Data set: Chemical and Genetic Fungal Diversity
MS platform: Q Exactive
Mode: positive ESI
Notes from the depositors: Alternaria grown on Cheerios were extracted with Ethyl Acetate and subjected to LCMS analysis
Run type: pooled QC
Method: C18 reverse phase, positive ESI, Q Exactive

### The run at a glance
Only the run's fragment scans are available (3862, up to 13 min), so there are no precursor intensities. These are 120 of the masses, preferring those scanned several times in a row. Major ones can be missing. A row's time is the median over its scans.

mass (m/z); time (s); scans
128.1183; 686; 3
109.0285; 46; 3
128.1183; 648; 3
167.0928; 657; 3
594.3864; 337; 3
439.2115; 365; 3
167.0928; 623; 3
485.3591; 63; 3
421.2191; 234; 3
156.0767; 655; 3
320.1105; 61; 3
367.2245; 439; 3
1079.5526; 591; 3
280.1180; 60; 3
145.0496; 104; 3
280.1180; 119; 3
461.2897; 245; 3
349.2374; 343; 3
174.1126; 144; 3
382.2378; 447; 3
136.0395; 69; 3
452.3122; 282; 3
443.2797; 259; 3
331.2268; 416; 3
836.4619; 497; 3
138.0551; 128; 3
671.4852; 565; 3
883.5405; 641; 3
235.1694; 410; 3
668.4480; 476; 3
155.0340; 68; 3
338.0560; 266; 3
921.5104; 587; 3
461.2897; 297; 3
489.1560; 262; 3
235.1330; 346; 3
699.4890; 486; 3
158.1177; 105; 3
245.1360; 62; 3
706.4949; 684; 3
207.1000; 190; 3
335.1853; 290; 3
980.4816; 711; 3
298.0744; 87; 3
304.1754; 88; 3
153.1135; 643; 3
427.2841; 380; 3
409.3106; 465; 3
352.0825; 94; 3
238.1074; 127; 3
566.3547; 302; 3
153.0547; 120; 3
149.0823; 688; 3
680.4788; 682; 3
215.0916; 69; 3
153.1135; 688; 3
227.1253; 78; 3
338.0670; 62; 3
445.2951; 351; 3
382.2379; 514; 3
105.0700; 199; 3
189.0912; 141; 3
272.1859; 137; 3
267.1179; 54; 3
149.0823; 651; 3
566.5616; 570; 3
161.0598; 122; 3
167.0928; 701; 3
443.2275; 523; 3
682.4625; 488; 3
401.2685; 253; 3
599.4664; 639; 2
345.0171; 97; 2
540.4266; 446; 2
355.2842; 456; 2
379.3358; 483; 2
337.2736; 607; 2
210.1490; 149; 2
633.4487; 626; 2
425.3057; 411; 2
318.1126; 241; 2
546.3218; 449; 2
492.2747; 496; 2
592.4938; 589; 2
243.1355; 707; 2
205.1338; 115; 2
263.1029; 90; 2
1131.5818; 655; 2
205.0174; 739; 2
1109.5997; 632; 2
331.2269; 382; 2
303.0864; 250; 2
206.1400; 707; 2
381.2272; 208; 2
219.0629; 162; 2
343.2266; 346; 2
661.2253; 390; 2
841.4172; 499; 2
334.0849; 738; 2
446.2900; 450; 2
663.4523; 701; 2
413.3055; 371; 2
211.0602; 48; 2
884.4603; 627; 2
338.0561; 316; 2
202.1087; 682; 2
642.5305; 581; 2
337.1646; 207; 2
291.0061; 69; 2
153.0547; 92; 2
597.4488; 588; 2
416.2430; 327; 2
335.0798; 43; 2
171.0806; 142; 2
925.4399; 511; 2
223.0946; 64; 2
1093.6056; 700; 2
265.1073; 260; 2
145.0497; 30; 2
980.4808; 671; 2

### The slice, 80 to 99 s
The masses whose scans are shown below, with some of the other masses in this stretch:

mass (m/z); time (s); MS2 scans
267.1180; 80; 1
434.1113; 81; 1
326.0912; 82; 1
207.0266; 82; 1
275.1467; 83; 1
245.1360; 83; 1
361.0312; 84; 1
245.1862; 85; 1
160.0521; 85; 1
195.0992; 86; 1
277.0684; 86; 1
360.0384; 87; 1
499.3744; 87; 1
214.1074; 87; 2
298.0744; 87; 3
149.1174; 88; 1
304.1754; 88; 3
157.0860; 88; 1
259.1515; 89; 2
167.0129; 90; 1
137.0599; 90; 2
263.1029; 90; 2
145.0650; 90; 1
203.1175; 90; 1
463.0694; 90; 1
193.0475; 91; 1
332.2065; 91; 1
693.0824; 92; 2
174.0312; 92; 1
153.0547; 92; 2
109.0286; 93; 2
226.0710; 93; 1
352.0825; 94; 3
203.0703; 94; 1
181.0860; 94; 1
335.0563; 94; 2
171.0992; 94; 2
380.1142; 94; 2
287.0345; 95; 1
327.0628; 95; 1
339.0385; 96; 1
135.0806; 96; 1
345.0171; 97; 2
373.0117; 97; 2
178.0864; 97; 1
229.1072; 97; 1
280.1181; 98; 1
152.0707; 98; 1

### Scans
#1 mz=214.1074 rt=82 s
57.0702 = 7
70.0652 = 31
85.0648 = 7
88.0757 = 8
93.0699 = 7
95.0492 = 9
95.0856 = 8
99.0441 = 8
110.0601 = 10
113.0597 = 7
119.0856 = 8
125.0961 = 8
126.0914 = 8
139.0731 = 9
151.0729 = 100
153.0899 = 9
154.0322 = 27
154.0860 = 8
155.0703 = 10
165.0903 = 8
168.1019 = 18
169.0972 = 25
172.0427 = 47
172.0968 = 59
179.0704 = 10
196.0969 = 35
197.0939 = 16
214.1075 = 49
The ion is C10H16NO4+.

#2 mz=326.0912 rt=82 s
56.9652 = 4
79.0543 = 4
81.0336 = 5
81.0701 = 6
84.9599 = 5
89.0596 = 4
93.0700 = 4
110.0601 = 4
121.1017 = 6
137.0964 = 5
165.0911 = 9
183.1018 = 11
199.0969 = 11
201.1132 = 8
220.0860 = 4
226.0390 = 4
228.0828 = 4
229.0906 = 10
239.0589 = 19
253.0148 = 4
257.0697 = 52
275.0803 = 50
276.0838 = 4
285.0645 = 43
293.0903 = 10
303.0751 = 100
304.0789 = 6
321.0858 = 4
Low-mass fragments fit 121.1017 C9H13+, 81.0701 C6H9+.

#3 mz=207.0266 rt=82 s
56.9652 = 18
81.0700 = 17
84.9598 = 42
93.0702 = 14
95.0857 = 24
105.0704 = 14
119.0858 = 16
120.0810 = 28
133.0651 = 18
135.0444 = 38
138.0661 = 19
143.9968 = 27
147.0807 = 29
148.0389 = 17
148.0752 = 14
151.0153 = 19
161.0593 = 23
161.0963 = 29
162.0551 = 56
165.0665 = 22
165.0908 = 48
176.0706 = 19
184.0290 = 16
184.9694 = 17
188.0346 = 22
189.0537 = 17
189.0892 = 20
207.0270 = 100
Unknown.

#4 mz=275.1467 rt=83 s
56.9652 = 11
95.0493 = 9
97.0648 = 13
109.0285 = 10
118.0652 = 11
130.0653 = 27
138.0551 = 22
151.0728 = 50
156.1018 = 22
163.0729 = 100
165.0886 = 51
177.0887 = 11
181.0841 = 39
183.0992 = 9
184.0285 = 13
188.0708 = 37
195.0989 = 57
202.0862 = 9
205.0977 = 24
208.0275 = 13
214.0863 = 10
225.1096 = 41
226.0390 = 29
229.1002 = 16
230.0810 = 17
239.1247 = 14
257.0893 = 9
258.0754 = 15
Mass differences fit 2 H2O to 239.1247. Low-mass fragments fit 156.1018 C8H14NO2+, 138.0551 C7H8NO2+, 118.0652 C8H8N+, 97.0648 C6H9O+, 95.0493 C6H7O+.

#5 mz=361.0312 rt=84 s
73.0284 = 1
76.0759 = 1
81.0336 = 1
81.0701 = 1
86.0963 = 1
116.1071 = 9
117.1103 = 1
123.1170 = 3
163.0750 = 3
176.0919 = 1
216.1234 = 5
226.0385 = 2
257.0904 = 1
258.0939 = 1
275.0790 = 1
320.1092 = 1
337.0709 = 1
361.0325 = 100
Low-mass fragments fit 123.1170 C9H15+, 116.1071 C6H14NO+, 86.0963 C5H12N+, 81.0701 C6H9+, 81.0336 C5H5O+, 76.0759 C3H10NO+, 73.0284 C3H5O2+.

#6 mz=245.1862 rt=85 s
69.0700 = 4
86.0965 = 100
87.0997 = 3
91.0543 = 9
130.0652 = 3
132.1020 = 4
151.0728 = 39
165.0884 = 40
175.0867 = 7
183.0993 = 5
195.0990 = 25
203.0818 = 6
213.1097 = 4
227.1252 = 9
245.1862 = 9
[M+H]+ of C12H24N2O3; a weak lead is H-Leu-Ile-OH, CCC(C)C(NC(=O)C(N)CC(C)C)C(=O)O or something close to it. Much of the strong signal is not assigned to this ion.

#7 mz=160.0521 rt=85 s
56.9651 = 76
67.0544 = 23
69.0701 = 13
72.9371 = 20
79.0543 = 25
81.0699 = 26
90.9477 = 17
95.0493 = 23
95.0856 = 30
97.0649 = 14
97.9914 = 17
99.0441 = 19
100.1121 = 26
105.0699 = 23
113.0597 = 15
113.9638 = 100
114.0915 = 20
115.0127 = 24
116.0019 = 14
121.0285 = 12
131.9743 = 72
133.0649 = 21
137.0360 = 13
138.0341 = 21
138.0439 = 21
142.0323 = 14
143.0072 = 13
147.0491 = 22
Low-mass fragments fit 97.0649 C6H9O+, 95.0856 C7H11+, 95.0493 C6H7O+, 81.0699 C6H9+, 79.0543 C6H7+, 69.0701 C5H9+, 67.0544 C5H7+.

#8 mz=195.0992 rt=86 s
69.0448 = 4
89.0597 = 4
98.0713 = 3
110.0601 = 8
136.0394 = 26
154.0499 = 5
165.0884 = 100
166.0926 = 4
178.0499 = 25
Tentative composition C9H16NaO3+. A better scan would help confirm this.
Peak formulas, by exact mass: 165.0884 C8H14NaO2+ (loss of CH2O)

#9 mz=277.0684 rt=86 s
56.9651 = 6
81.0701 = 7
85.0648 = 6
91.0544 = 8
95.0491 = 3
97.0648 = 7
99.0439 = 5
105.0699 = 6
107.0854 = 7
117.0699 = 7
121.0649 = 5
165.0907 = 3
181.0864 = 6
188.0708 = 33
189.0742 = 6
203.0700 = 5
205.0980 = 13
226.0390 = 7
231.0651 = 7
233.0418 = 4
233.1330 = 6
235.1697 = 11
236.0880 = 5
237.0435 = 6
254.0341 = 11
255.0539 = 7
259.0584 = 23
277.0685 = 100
Tentative composition C12H14NaO6+.

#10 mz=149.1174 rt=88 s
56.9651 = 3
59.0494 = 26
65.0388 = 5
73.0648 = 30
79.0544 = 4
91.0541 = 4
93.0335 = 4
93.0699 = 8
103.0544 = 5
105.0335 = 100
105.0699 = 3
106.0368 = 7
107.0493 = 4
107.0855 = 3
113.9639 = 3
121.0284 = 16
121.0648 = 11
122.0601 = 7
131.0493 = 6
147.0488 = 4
C7H17O3+; most likely C7H16O3 as [M+H]+. No structure assigned.

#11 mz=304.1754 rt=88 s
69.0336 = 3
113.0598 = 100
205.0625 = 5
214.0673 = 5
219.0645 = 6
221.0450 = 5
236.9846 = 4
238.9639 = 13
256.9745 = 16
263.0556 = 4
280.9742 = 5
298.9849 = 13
Tentatively C=C(C)C(=O)OCCOCCOCCOC(=O)C(=C)C (C14H22O6, [M+NH4]+). Likely class: Carboxylic acids and derivatives.
Possible structures for C14H22O6 [M+NH4]+ (probability): C=C(C)C(=O)OCCOCCOCCOC(=O)C(=C)C 0.63 | not listed 0.37
Peak formulas, by exact mass: 113.0598 C6H9O2+ (loss of C8H17NO4)

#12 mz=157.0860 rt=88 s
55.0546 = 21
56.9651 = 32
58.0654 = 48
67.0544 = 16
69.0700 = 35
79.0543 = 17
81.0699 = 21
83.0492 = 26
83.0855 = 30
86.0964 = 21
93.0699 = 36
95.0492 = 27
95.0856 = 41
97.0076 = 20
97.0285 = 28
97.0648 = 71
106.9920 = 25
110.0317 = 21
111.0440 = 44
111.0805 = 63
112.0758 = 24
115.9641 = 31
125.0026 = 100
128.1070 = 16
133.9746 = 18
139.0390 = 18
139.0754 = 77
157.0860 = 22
Mass differences fit H2O to 139.0754, CH2O2 to 111.0805, C2H6O to 111.0440, C2H4O2 to 97.0648. Low-mass fragments fit 112.0758 C6H10NO+, 111.0805 C7H11O+, 111.0440 C6H7O2+, 97.0648 C6H9O+, 97.0285 C5H5O2+, 95.0856 C7H11+, 95.0492 C6H7O+, 93.0699 C7H9+, 83.0855 C6H11+, 83.0492 C5H7O+, 81.0699 C6H9+, 79.0543 C6H7+, 69.0700 C5H9+, 67.0544 C5H7+, 55.0546 C4H7+.

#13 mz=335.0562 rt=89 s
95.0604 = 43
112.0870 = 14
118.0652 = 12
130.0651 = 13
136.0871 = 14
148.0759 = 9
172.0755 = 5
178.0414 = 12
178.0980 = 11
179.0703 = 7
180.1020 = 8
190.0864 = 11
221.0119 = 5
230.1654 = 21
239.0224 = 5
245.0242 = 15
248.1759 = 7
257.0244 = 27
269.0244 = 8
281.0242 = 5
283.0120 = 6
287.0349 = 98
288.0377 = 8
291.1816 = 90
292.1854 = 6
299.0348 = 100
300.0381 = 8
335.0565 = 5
[M+H]+ of C13H16Cl2N2O4; a weak lead is CC(=O)Nc1ccc(C(O)C(CO)NC(=O)C(Cl)Cl)cc1 or something close to it.
Possible structures for C13H16Cl2N2O4 [M+H]+ (probability): CC(=O)Nc1ccc(C(O)C(CO)NC(=O)C(Cl)Cl)cc1 0.34 | not listed 0.66
Peak formulas, by exact mass: 95.0604 C5H7N2+ | 118.0652 C8H8N+ | 130.0651 C9H8N+ | 148.0759 C9H10NO+ (loss of C4H7Cl2NO3) | 172.0755 C11H10NO+ | 178.0414 C10H9ClN+ (loss of C3H8ClNO4) | 178.0980 C11H14O2+• | 179.0703 C10H11O3+ (loss of C3H6Cl2N2O) | 180.1020 C10H14NO2+ (loss of C3H3Cl2NO2) | 190.0864 C11H12NO2+ (loss of C2H5Cl2NO2) | 221.0119 C10H6ClN2O2+ | 239.0224 C10H8ClN2O3+ | 245.0242 C10H11Cl2N2O+ (loss of C3H6O3) | 257.0244 C11H11Cl2N2O+ (loss of C2H6O3) | 269.0244 C12H11Cl2N2O+ | 281.0242 C13H11Cl2N2O+ (loss of 3 H2O) | 287.0349 C12H13Cl2N2O2+ (loss of CH4O2) | 299.0348 C13H13Cl2N2O2+ (loss of 2 H2O) | 335.0565 C13H17Cl2N2O4+ (precursor)

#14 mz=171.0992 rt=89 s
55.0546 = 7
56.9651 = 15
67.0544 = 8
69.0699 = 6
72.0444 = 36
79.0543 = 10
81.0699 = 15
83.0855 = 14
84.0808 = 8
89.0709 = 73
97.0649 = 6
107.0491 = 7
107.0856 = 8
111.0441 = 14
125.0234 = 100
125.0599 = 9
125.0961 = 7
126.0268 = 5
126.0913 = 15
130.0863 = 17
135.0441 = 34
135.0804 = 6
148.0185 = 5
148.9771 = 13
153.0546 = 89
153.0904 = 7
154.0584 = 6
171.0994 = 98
Low-mass fragments fit 130.0863 C6H12NO2+, 126.0913 C7H12NO+, 125.0599 C7H9O2+, 111.0441 C6H7O2+, 97.0649 C6H9O+.

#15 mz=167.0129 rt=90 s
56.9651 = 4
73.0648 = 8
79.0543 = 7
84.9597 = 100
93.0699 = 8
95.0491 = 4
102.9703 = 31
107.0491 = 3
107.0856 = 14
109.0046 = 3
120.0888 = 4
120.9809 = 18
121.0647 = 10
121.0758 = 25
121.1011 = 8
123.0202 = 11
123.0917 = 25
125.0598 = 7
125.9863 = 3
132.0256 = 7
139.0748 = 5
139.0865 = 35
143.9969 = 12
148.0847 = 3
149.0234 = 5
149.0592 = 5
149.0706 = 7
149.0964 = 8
Reads as calcium adduct ion (CaC5H7N2O2+). A better scan would help confirm this.

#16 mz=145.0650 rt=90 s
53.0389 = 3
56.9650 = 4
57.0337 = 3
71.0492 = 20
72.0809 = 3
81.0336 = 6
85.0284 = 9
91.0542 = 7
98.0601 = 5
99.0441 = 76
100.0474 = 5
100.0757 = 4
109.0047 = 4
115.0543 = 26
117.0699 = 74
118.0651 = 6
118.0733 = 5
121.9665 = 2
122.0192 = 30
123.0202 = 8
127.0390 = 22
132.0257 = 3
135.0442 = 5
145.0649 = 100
The ion is C10H9O+.

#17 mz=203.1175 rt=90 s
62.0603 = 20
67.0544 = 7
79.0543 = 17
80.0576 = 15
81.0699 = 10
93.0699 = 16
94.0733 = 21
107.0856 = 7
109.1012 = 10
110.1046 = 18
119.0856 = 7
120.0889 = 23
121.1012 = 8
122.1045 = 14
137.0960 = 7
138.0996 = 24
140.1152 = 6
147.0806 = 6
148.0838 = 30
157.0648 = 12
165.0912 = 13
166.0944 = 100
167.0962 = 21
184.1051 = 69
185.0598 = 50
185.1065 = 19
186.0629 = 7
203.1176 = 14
Tentative composition C12H15N2O+. A better scan would help confirm this. Much of the strong signal is not assigned to this ion.

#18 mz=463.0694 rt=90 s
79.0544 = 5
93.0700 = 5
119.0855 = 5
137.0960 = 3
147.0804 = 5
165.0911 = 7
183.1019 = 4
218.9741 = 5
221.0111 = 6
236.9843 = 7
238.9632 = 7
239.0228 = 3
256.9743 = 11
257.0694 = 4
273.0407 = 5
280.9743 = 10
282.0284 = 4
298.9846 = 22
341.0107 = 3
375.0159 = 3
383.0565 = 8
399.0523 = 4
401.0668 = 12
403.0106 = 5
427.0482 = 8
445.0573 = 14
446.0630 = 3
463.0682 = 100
Mass differences fit 2 H2O to 427.0482, CH2O2 + H2O to 399.0523. Low-mass fragments fit 137.0960 C9H13O+, 119.0855 C9H11+, 93.0700 C7H9+, 79.0544 C6H7+.

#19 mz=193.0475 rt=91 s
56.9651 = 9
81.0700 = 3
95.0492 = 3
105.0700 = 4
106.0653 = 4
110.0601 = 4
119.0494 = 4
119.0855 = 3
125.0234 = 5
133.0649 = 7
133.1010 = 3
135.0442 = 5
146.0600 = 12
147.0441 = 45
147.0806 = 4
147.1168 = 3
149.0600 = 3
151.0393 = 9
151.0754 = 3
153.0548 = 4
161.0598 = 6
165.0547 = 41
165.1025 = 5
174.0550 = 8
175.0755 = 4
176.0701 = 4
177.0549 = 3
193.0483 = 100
Tentative composition C10H9O4+.
Peak formulas, by exact mass: 95.0492 C6H7O+ (loss of C4H2O3) | 105.0700 C8H9+ (loss of C2O4) | 119.0494 C8H7O+ (loss of C2H2O3) | 125.0234 C6H5O3+ (loss of C4H4O) | 135.0442 C8H7O2+ (loss of C2H2O2) | 147.0441 C9H7O2+ (loss of CH2O2) | 149.0600 C9H9O2+ (loss of CO2) | 151.0393 C8H7O3+ (loss of C2H2O) | 165.0547 C9H9O3+ (loss of CO) | 193.0483 C10H9O4+ (precursor)

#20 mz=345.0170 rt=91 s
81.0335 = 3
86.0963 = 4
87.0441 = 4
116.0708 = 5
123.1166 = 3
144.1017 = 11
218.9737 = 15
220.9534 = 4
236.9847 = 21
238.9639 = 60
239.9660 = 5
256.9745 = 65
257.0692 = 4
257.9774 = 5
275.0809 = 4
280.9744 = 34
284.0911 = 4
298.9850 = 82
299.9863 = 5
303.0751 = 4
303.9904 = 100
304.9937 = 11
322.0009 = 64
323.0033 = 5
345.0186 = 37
Likely inorganic or metal-containing ion.

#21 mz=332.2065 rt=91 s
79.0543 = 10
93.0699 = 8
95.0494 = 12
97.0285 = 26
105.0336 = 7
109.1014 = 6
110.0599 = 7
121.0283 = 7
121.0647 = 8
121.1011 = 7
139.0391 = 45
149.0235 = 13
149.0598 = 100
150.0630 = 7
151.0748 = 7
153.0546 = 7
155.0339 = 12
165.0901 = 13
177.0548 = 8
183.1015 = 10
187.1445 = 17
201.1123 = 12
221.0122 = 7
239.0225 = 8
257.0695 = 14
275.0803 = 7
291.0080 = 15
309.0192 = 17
C16H30NO6+; most likely C16H26O6 as [M+NH4]+. No structure assigned.
Peak formulas, by exact mass: 79.0543 C6H7+ | 93.0699 C7H9+ | 95.0494 C6H7O+ | 97.0285 C5H5O2+ | 105.0336 C7H5O+ | 109.1014 C8H13+ | 121.0283 C7H5O2+ | 121.0647 C8H9O+ | 121.1011 C9H13+ | 139.0391 C7H7O3+ | 149.0235 C8H5O3+ | 149.0598 C9H9O2+ | 151.0748 C9H11O2+ | 153.0546 C8H9O3+ | 155.0339 C7H7O4+ | 165.0901 C10H13O2+ | 177.0548 C10H9O3+ | 183.1015 C10H15O3+ (loss of C6H15NO3) | 201.1123 C10H17O4+ (loss of C6H13NO2)

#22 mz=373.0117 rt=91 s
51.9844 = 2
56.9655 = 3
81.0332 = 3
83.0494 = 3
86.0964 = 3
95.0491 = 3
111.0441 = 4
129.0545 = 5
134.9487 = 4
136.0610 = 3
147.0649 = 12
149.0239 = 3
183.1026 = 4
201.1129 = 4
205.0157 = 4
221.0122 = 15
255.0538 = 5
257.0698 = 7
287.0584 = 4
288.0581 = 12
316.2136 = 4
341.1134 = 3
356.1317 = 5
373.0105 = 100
Appears at about the same time as scan 13, and the two masses fit one molecule, C13H16Cl2N2O4, as [M+H]+ there and [M+K]+ here. The ion is then C13H16Cl2KN2O4+.
Peak formulas, by exact mass: 81.0332 C5H5O+ | 83.0494 C5H7O+ | 86.0964 C5H12N+ | 95.0491 C6H7O+ | 111.0441 C6H7O2+ | 129.0545 C6H9O3+ | 136.0610 C4H10NO4+ | 147.0649 C6H11O4+ | 149.0239 C8H5O3+ | 183.1026 C10H15O3+ (loss of C3HCl2KN2O) | 373.0105 C13H16Cl2KN2O4+ (precursor)

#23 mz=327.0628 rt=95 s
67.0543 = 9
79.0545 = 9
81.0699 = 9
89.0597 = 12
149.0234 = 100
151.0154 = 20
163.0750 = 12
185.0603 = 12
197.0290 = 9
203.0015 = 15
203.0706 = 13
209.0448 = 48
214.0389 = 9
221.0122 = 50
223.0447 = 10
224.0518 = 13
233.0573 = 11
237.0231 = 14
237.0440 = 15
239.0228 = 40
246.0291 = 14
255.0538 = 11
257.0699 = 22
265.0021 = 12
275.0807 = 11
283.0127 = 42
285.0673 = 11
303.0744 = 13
Low-mass fragments fit 89.0597 C4H9O2+, 81.0699 C6H9+, 79.0545 C6H7+, 67.0543 C5H7+.

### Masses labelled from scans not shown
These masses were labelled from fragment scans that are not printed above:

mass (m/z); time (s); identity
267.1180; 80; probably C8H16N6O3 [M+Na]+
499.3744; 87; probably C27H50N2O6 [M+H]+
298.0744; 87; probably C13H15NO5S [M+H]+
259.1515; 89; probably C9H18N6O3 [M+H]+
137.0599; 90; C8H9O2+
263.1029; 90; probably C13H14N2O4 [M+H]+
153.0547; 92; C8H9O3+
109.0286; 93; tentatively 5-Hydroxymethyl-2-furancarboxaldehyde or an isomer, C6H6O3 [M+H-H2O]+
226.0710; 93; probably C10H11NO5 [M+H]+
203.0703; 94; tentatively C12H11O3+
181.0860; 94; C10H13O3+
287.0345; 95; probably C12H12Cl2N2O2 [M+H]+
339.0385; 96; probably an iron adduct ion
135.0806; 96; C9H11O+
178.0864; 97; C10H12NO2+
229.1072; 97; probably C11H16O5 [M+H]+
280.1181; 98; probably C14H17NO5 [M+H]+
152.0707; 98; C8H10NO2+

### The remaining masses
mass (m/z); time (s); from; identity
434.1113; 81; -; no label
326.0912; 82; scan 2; no label
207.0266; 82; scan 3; no label
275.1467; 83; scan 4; no label
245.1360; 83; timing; probably [M+H]+ of the molecule that gives 267.1180 (C8H16N6O3)
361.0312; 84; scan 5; no label
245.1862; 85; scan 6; tentatively H-Leu-Ile-OH or an isomer, C12H24N2O3 [M+H]+ (the spectrum may be mixed)
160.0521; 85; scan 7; no label
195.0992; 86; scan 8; tentatively C9H16NaO3+
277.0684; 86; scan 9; tentatively C12H14NaO6+
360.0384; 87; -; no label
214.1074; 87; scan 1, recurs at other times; probably C10H16NO4+ (perhaps background, or a peak's tail)
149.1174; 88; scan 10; probably C7H16O3 [M+H]+
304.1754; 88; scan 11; tentatively C=C(C)C(=O)OCCOCCOCCOC(=O)C(=C)C, C14H22O6 [M+NH4]+, usually a lab contaminant
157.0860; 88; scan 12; no label
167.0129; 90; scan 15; probably a calcium adduct ion
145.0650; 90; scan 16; probably C10H9O+
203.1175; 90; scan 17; tentatively C12H15N2O+ (the spectrum may be mixed)
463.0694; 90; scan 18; no label
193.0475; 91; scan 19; tentatively C10H9O4+
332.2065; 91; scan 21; probably C16H26O6 [M+NH4]+
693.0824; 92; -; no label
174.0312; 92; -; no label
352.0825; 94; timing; probably [M+NH4]+ of the molecule that gives 335.0563 (tentatively CC(=O)Nc1ccc(C(O)C(CO)NC(=O)C(Cl)Cl)cc1 or an isomer)
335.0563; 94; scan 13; tentatively CC(=O)Nc1ccc(C(O)C(CO)NC(=O)C(Cl)Cl)cc1 or an isomer, C13H16Cl2N2O4 [M+H]+
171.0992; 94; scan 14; no label
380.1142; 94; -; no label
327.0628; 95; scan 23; no label
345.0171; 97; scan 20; probably an inorganic or metal-containing ion
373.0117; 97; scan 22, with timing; probably [M+K]+ of the molecule that gives 335.0563 (tentatively CC(=O)Nc1ccc(C(O)C(CO)NC(=O)C(Cl)Cl)cc1 or an isomer)

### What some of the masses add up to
- At 80 s, 2 masses probably come from one molecule, C8H16N6O3: 267.1180 [M+Na]+ and 245.1360 [M+H]+.
- At 94 s, 3 masses probably come from one molecule, tentatively CC(=O)Nc1ccc(C(O)C(CO)NC(=O)C(Cl)Cl)cc1 or an isomer (C13H16Cl2N2O4): 335.0563 [M+H]+, 352.0825 [M+NH4]+ and 373.0117 [M+K]+.